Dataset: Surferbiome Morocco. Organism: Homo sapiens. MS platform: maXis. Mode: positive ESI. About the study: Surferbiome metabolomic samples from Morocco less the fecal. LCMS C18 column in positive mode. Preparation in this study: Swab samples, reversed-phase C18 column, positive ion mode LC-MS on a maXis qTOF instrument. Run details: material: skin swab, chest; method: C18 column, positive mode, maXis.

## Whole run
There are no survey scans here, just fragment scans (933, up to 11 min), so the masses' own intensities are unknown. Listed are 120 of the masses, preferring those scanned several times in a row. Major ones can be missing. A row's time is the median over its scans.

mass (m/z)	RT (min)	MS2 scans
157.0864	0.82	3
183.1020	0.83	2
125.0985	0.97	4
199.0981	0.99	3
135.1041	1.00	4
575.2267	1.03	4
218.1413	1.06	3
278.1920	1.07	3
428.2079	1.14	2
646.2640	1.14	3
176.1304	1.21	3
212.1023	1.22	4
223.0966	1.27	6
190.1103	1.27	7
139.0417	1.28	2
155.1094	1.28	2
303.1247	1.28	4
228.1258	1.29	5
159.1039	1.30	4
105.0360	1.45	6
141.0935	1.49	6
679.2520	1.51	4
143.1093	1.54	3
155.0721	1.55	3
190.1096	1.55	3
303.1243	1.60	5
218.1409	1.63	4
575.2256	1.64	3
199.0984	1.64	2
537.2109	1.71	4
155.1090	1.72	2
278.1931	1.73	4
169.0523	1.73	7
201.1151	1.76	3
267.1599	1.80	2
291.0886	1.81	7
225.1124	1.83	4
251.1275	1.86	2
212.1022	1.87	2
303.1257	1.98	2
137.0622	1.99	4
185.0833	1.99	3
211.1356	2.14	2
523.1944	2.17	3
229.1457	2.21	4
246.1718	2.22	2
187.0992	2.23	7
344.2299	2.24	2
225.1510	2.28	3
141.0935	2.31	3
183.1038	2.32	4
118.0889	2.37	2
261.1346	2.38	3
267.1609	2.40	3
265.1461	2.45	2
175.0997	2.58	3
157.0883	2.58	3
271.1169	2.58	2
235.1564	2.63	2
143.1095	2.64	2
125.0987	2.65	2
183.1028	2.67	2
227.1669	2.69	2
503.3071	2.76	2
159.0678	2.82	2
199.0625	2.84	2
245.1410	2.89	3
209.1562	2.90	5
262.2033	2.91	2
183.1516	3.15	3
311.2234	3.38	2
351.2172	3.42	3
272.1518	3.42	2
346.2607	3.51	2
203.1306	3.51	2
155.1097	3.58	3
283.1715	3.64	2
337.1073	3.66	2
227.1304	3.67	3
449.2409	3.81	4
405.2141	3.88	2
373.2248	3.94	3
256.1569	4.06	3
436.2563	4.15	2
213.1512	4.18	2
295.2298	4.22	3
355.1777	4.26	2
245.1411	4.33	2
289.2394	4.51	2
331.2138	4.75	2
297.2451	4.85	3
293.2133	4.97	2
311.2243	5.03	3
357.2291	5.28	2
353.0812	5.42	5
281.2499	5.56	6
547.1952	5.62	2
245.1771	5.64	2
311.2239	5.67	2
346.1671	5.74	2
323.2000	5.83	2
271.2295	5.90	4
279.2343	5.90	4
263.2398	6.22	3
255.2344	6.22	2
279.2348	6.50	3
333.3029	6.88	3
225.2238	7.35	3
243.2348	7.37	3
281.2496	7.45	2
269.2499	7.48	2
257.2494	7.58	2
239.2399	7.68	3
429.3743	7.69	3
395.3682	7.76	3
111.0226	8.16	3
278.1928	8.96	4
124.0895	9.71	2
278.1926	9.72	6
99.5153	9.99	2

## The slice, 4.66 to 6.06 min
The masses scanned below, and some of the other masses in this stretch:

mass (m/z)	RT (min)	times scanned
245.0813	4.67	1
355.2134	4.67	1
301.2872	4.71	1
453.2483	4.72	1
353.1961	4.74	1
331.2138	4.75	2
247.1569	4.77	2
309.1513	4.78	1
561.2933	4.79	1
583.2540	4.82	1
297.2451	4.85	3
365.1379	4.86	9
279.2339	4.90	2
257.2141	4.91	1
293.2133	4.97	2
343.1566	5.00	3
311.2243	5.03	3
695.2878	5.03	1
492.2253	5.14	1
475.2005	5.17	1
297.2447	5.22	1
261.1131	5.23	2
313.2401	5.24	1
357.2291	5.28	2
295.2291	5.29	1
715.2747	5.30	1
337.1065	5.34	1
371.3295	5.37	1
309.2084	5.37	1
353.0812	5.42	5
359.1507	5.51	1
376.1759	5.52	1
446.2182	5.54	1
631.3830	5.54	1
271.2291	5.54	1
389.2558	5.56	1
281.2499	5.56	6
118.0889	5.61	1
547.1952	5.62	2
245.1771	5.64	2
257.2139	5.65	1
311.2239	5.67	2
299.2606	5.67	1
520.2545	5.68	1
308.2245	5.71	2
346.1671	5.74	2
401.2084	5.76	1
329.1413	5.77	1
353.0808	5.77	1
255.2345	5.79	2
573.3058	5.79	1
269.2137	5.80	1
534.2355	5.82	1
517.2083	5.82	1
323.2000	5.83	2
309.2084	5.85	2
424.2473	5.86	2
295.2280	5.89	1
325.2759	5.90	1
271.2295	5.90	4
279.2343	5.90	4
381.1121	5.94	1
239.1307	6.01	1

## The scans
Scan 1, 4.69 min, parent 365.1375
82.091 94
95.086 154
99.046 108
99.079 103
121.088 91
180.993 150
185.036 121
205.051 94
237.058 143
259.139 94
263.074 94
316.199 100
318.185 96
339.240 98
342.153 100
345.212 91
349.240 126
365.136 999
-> Tentative composition C20H22NaO5+. Another ion of the same compound would help confirm this.

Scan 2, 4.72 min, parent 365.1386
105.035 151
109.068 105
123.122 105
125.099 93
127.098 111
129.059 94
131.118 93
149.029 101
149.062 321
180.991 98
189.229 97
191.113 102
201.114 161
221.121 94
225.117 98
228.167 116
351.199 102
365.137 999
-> Tentative composition C20H22NaO5+. Another ion of the same compound would help confirm this.

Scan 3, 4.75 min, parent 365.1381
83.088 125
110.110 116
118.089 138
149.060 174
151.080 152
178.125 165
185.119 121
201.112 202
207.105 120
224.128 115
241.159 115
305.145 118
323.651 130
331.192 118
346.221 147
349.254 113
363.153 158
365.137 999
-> Tentative composition C20H22NaO5+. Another ion of the same compound would help confirm this. Much of the strong signal is not assigned to this ion.

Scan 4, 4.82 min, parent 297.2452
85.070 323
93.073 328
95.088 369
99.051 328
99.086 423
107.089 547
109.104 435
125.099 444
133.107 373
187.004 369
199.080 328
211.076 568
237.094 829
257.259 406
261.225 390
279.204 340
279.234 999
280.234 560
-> Tentative composition C18H33O3+. Much of the strong signal is not assigned to this ion.

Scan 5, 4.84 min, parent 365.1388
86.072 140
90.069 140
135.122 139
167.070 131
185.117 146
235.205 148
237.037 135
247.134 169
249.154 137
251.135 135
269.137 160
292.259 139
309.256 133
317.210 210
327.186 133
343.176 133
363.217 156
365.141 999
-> Ion formula C20H22NaO5+; adduct and structure open. Another ion of the same compound would help confirm this. Much of the strong signal is not assigned to this ion.

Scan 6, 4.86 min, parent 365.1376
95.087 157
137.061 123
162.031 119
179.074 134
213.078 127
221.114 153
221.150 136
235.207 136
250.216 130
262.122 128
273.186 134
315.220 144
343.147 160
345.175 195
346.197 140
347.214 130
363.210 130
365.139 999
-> Tentative composition C20H22NaO5+. Another ion of the same compound would help confirm this. Much of the strong signal is not assigned to this ion.

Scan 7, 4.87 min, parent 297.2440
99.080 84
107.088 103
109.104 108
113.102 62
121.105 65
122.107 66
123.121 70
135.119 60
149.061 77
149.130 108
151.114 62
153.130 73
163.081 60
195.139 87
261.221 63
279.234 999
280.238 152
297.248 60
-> Ion formula C18H33O3+; adduct and structure open. Confidence 0.99.
Annotated peaks: 99.080 C6H11O+ | 135.119 C10H15+ | 151.114 C10H15O+ | 153.130 C10H17O+ | 195.139 C12H19O2+ | 261.221 C18H29O+ | 279.234 C18H31O2+ | 297.248 C18H33O3+ precursor

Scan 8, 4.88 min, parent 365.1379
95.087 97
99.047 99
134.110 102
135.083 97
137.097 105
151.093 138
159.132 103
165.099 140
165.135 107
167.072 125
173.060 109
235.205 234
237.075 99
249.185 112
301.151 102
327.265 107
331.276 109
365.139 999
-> Ion formula C20H22NaO5+; adduct and structure open. Another ion of the same compound would help confirm this.

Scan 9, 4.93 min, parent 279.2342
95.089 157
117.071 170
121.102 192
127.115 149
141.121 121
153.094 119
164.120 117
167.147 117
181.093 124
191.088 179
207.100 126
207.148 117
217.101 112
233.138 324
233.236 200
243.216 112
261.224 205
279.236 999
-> Tentative composition C18H31O2+.

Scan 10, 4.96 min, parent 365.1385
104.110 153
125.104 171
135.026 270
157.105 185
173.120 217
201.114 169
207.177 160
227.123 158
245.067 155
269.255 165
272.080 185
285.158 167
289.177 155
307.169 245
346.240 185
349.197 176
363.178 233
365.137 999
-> Ion formula C20H22NaO5+; adduct and structure open. Another ion of the same compound would help confirm this. Much of the strong signal is not assigned to this ion.

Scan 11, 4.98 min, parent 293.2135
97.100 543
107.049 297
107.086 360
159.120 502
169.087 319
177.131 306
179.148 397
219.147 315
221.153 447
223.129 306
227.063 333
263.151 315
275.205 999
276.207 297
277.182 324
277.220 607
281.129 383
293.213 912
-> Tentative composition C18H29O3+.

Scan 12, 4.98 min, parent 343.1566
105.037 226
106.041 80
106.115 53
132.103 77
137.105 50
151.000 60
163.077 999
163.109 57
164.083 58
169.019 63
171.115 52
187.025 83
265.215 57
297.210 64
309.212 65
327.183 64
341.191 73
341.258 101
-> [M+H]+ of C20H22O5; best candidate, uncertain: Di(propylene glycol) dibenzoate, CC(COCC(C)OC(=O)c1ccccc1)OC(=O)c1ccccc1. Confidence 0.54.
Annotated peaks: 163.077 C10H11O2+
Candidates for C20H22O5 [M+H]+, with the chance of each: Di(propylene glycol) dibenzoate, CC(COCC(C)OC(=O)c1ccccc1)OC(=O)c1ccccc1, p=0.54 | 2-(2-benzoyloxypropoxy)propyl benzoate, CC(COC(=O)c1ccccc1)OCC(C)OC(=O)c1ccccc1, p=0.07 | 3-(3-benzoyloxypropoxy)propyl benzoate, O=C(OCCCOCCCOC(=O)c1ccccc1)c1ccccc1, p=0.05 | other, p=0.34

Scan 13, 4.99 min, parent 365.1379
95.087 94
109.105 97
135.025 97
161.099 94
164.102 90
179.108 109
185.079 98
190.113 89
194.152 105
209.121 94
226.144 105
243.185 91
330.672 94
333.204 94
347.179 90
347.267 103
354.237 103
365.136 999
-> Tentative composition C20H22NaO5+. Another ion of the same compound would help confirm this.

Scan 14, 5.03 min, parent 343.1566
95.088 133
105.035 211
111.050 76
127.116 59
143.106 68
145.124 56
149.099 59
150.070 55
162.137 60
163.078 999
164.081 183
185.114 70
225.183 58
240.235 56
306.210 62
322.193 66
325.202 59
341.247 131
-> [M+H]+ of C20H22O5; best candidate, uncertain: Di(propylene glycol) dibenzoate, CC(COCC(C)OC(=O)c1ccccc1)OC(=O)c1ccccc1. Confidence 0.54.
Annotated peaks: 95.088 C7H11+ | 105.035 C7H5O+ | 143.106 C8H15O2+ | 145.124 C8H17O2+ | 163.078 C10H11O2+
Candidates for C20H22O5 [M+H]+, with the chance of each: Di(propylene glycol) dibenzoate, CC(COCC(C)OC(=O)c1ccccc1)OC(=O)c1ccccc1, p=0.54 | 2-(2-benzoyloxypropoxy)propyl benzoate, CC(COC(=O)c1ccccc1)OCC(C)OC(=O)c1ccccc1, p=0.06 | 3-(3-benzoyloxypropoxy)propyl benzoate, O=C(OCCCOCCCOC(=O)c1ccccc1)c1ccccc1, p=0.06 | other, p=0.34

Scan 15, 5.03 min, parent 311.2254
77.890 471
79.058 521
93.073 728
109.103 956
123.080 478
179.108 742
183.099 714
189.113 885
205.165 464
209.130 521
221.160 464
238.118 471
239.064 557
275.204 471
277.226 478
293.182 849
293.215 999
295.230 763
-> Tentative composition C18H31O4+. Much of the strong signal is not assigned to this ion.

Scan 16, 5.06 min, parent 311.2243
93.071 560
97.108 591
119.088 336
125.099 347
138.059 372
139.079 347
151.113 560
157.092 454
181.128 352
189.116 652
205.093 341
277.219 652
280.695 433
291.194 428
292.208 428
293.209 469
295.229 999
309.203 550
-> Tentative composition C18H31O4+.

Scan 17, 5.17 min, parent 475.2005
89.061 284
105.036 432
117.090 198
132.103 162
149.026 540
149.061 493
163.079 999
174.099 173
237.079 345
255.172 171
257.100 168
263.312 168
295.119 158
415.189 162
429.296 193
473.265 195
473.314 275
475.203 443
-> Tentative composition C25H31O9+. A better scan would help confirm this. Much of the strong signal is not assigned to this ion.

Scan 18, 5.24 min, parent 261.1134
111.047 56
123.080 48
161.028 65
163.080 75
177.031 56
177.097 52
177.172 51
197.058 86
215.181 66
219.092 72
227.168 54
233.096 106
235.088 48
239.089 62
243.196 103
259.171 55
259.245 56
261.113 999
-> Tentative composition C13H18NaO4+. Another ion of the same compound would help confirm this.

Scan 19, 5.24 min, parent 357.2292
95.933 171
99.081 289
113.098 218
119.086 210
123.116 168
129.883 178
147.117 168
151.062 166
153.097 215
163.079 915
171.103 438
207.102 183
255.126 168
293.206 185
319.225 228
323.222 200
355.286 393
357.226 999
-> Formula: undetermined. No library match.

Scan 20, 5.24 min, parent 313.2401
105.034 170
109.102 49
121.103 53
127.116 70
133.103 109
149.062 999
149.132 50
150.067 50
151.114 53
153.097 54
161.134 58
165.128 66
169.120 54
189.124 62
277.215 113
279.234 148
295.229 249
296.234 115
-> Ion formula C18H33O4+; adduct and structure open. Confidence 0.90.
Annotated peaks: 105.034 C7H5O+ | 109.102 C8H13+ | 121.103 C9H13+ | 133.103 C10H13+ | 149.062 C9H9O2+ | 151.114 C10H15O+ | 161.134 C12H17+ | 165.128 C11H17O+ | 295.229 C18H31O3+

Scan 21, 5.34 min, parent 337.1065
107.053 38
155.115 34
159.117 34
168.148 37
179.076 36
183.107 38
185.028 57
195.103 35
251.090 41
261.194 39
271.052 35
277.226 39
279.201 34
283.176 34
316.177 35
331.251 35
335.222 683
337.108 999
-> Tentative composition C18H18NaO5+. Another ion of the same compound would help confirm this.

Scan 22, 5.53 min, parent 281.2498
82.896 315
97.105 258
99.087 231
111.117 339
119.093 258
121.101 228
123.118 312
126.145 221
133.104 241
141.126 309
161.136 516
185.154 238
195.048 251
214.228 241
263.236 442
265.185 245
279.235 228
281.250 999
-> Tentative composition C18H33O2+. Much of the strong signal is not assigned to this ion.

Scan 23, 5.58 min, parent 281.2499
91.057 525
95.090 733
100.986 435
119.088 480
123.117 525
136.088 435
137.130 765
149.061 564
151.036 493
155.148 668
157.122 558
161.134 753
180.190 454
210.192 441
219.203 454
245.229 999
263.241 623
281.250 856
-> Tentative composition C18H33O2+. Much of the strong signal is not assigned to this ion.

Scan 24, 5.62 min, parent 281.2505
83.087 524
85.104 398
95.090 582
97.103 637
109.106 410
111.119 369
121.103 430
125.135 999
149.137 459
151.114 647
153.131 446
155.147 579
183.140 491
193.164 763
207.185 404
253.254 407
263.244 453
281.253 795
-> Precursor loses CO to 253.254. By mass alone: 125.135 C9H17+, 121.103 C9H13+, 111.119 C8H15+, 97.103 C7H13+, 83.087 C6H11+. Formula: undetermined. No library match.

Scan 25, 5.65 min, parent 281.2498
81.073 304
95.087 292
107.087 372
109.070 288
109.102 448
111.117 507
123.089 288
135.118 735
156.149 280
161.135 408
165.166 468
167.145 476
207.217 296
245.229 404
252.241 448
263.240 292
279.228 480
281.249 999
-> Ion formula C18H33O2+; adduct and structure open.

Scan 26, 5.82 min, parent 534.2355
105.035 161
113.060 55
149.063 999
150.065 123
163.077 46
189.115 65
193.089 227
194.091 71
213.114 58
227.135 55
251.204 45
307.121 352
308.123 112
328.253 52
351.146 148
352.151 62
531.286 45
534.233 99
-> C27H36NO10+; most likely C27H32O10 as [M+NH4]+. No structure assigned.

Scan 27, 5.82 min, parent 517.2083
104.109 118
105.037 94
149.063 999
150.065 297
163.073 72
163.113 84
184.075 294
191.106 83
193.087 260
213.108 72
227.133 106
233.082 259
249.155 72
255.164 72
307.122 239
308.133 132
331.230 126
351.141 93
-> Comes out with scan 26, and the two masses fit one molecule, C27H32O10, as [M+NH4]+ there and [M+H]+ here. So this ion is probably C27H33O10+.

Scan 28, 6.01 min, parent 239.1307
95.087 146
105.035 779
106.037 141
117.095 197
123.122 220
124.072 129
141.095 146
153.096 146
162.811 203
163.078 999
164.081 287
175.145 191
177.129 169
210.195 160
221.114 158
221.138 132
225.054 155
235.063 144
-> Ion formula C13H19O4+; adduct and structure open. A better scan would help confirm this. Much of the strong signal is not assigned to this ion.

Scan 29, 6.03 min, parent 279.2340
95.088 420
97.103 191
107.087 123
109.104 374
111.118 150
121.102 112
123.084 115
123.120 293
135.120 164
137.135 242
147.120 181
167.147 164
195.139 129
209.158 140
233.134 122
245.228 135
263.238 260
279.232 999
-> Ion formula C18H31O2+; adduct and structure open. Confidence 0.99.
Annotated peaks: 95.088 C7H11+ | 97.103 C7H13+ | 107.087 C8H11+ | 109.104 C8H13+ | 111.118 C8H15+ | 121.102 C9H13+ | 137.135 C10H17+ | 195.139 C12H19O2+ | 279.232 C18H31O2+ precursor

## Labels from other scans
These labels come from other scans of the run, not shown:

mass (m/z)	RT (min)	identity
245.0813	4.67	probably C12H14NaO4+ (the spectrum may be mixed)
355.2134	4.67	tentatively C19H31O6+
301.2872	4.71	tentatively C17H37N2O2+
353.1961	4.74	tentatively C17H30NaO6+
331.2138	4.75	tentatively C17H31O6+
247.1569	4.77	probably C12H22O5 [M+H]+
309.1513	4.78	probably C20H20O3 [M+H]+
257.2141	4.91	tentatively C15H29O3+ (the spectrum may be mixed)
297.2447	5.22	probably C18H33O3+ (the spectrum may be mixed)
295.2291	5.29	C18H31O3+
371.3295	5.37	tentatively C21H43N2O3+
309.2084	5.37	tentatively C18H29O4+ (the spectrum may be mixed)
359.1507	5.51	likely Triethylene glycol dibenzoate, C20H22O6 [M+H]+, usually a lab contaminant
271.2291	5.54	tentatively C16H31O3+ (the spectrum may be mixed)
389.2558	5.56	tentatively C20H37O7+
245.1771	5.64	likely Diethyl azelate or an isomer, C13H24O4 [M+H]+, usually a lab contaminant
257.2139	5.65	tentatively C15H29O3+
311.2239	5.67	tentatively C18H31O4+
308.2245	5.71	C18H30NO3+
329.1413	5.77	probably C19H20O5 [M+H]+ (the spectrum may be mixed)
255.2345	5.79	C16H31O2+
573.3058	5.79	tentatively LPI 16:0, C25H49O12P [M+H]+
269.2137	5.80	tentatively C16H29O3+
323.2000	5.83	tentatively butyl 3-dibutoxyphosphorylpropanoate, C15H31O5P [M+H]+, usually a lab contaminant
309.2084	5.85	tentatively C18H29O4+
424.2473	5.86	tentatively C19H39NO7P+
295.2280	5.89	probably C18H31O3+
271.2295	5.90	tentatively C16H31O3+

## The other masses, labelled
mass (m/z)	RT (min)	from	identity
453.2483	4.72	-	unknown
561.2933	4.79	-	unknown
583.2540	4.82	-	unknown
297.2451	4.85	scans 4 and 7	tentatively C18H33O3+ (the spectrum may be mixed)
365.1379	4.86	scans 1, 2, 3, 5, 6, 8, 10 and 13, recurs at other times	tentatively C20H22NaO5+ (perhaps background, or a peak's tail)
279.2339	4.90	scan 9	tentatively C18H31O2+
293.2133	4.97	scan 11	tentatively C18H29O3+
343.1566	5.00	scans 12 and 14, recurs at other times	tentatively Di(propylene glycol) dibenzoate, C20H22O5 [M+H]+, usually a lab contaminant (perhaps background, or a peak's tail)
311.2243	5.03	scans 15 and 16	tentatively C18H31O4+ (the spectrum may be mixed)
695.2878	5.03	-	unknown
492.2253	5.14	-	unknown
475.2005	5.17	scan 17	tentatively C25H31O9+ (the spectrum may be mixed)
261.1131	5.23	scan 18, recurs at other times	tentatively C13H18NaO4+ (perhaps background, or a peak's tail)
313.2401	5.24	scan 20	C18H33O4+
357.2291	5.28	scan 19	unknown
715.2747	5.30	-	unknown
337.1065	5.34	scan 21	tentatively C18H18NaO5+
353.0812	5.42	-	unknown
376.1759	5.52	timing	probably [M+NH4]+ of the molecule that gives 359.1507 (likely Triethylene glycol dibenzoate), usually a lab contaminant
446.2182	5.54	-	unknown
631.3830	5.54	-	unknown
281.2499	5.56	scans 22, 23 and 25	tentatively C18H33O2+ (the spectrum may be mixed)
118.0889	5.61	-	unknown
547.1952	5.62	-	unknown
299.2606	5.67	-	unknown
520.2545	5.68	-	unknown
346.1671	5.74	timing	probably [M+NH4]+ of the molecule that gives 329.1413 (C19H20O5)
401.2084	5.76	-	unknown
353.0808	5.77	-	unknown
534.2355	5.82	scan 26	probably C27H32O10 [M+NH4]+
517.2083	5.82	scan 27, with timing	probably [M+H]+ of the molecule that gives 534.2355 (C27H32O10)
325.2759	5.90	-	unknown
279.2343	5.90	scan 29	C18H31O2+
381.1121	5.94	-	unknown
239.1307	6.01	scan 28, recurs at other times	probably C13H19O4+ (the spectrum may be mixed) (perhaps background, or a peak's tail)

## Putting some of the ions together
- At 5.51 min, 2 masses probably come from one molecule, likely Triethylene glycol dibenzoate (C20H22O6), usually a lab contaminant: 359.1507 [M+H]+ and 376.1759 [M+NH4]+.
- At 5.77 min, 2 masses probably come from one molecule, C19H20O5: 329.1413 [M+H]+ and 346.1671 [M+NH4]+.
- At 5.82 min, 2 masses probably come from one molecule, C27H32O10: 534.2355 [M+NH4]+ and 517.2083 [M+H]+.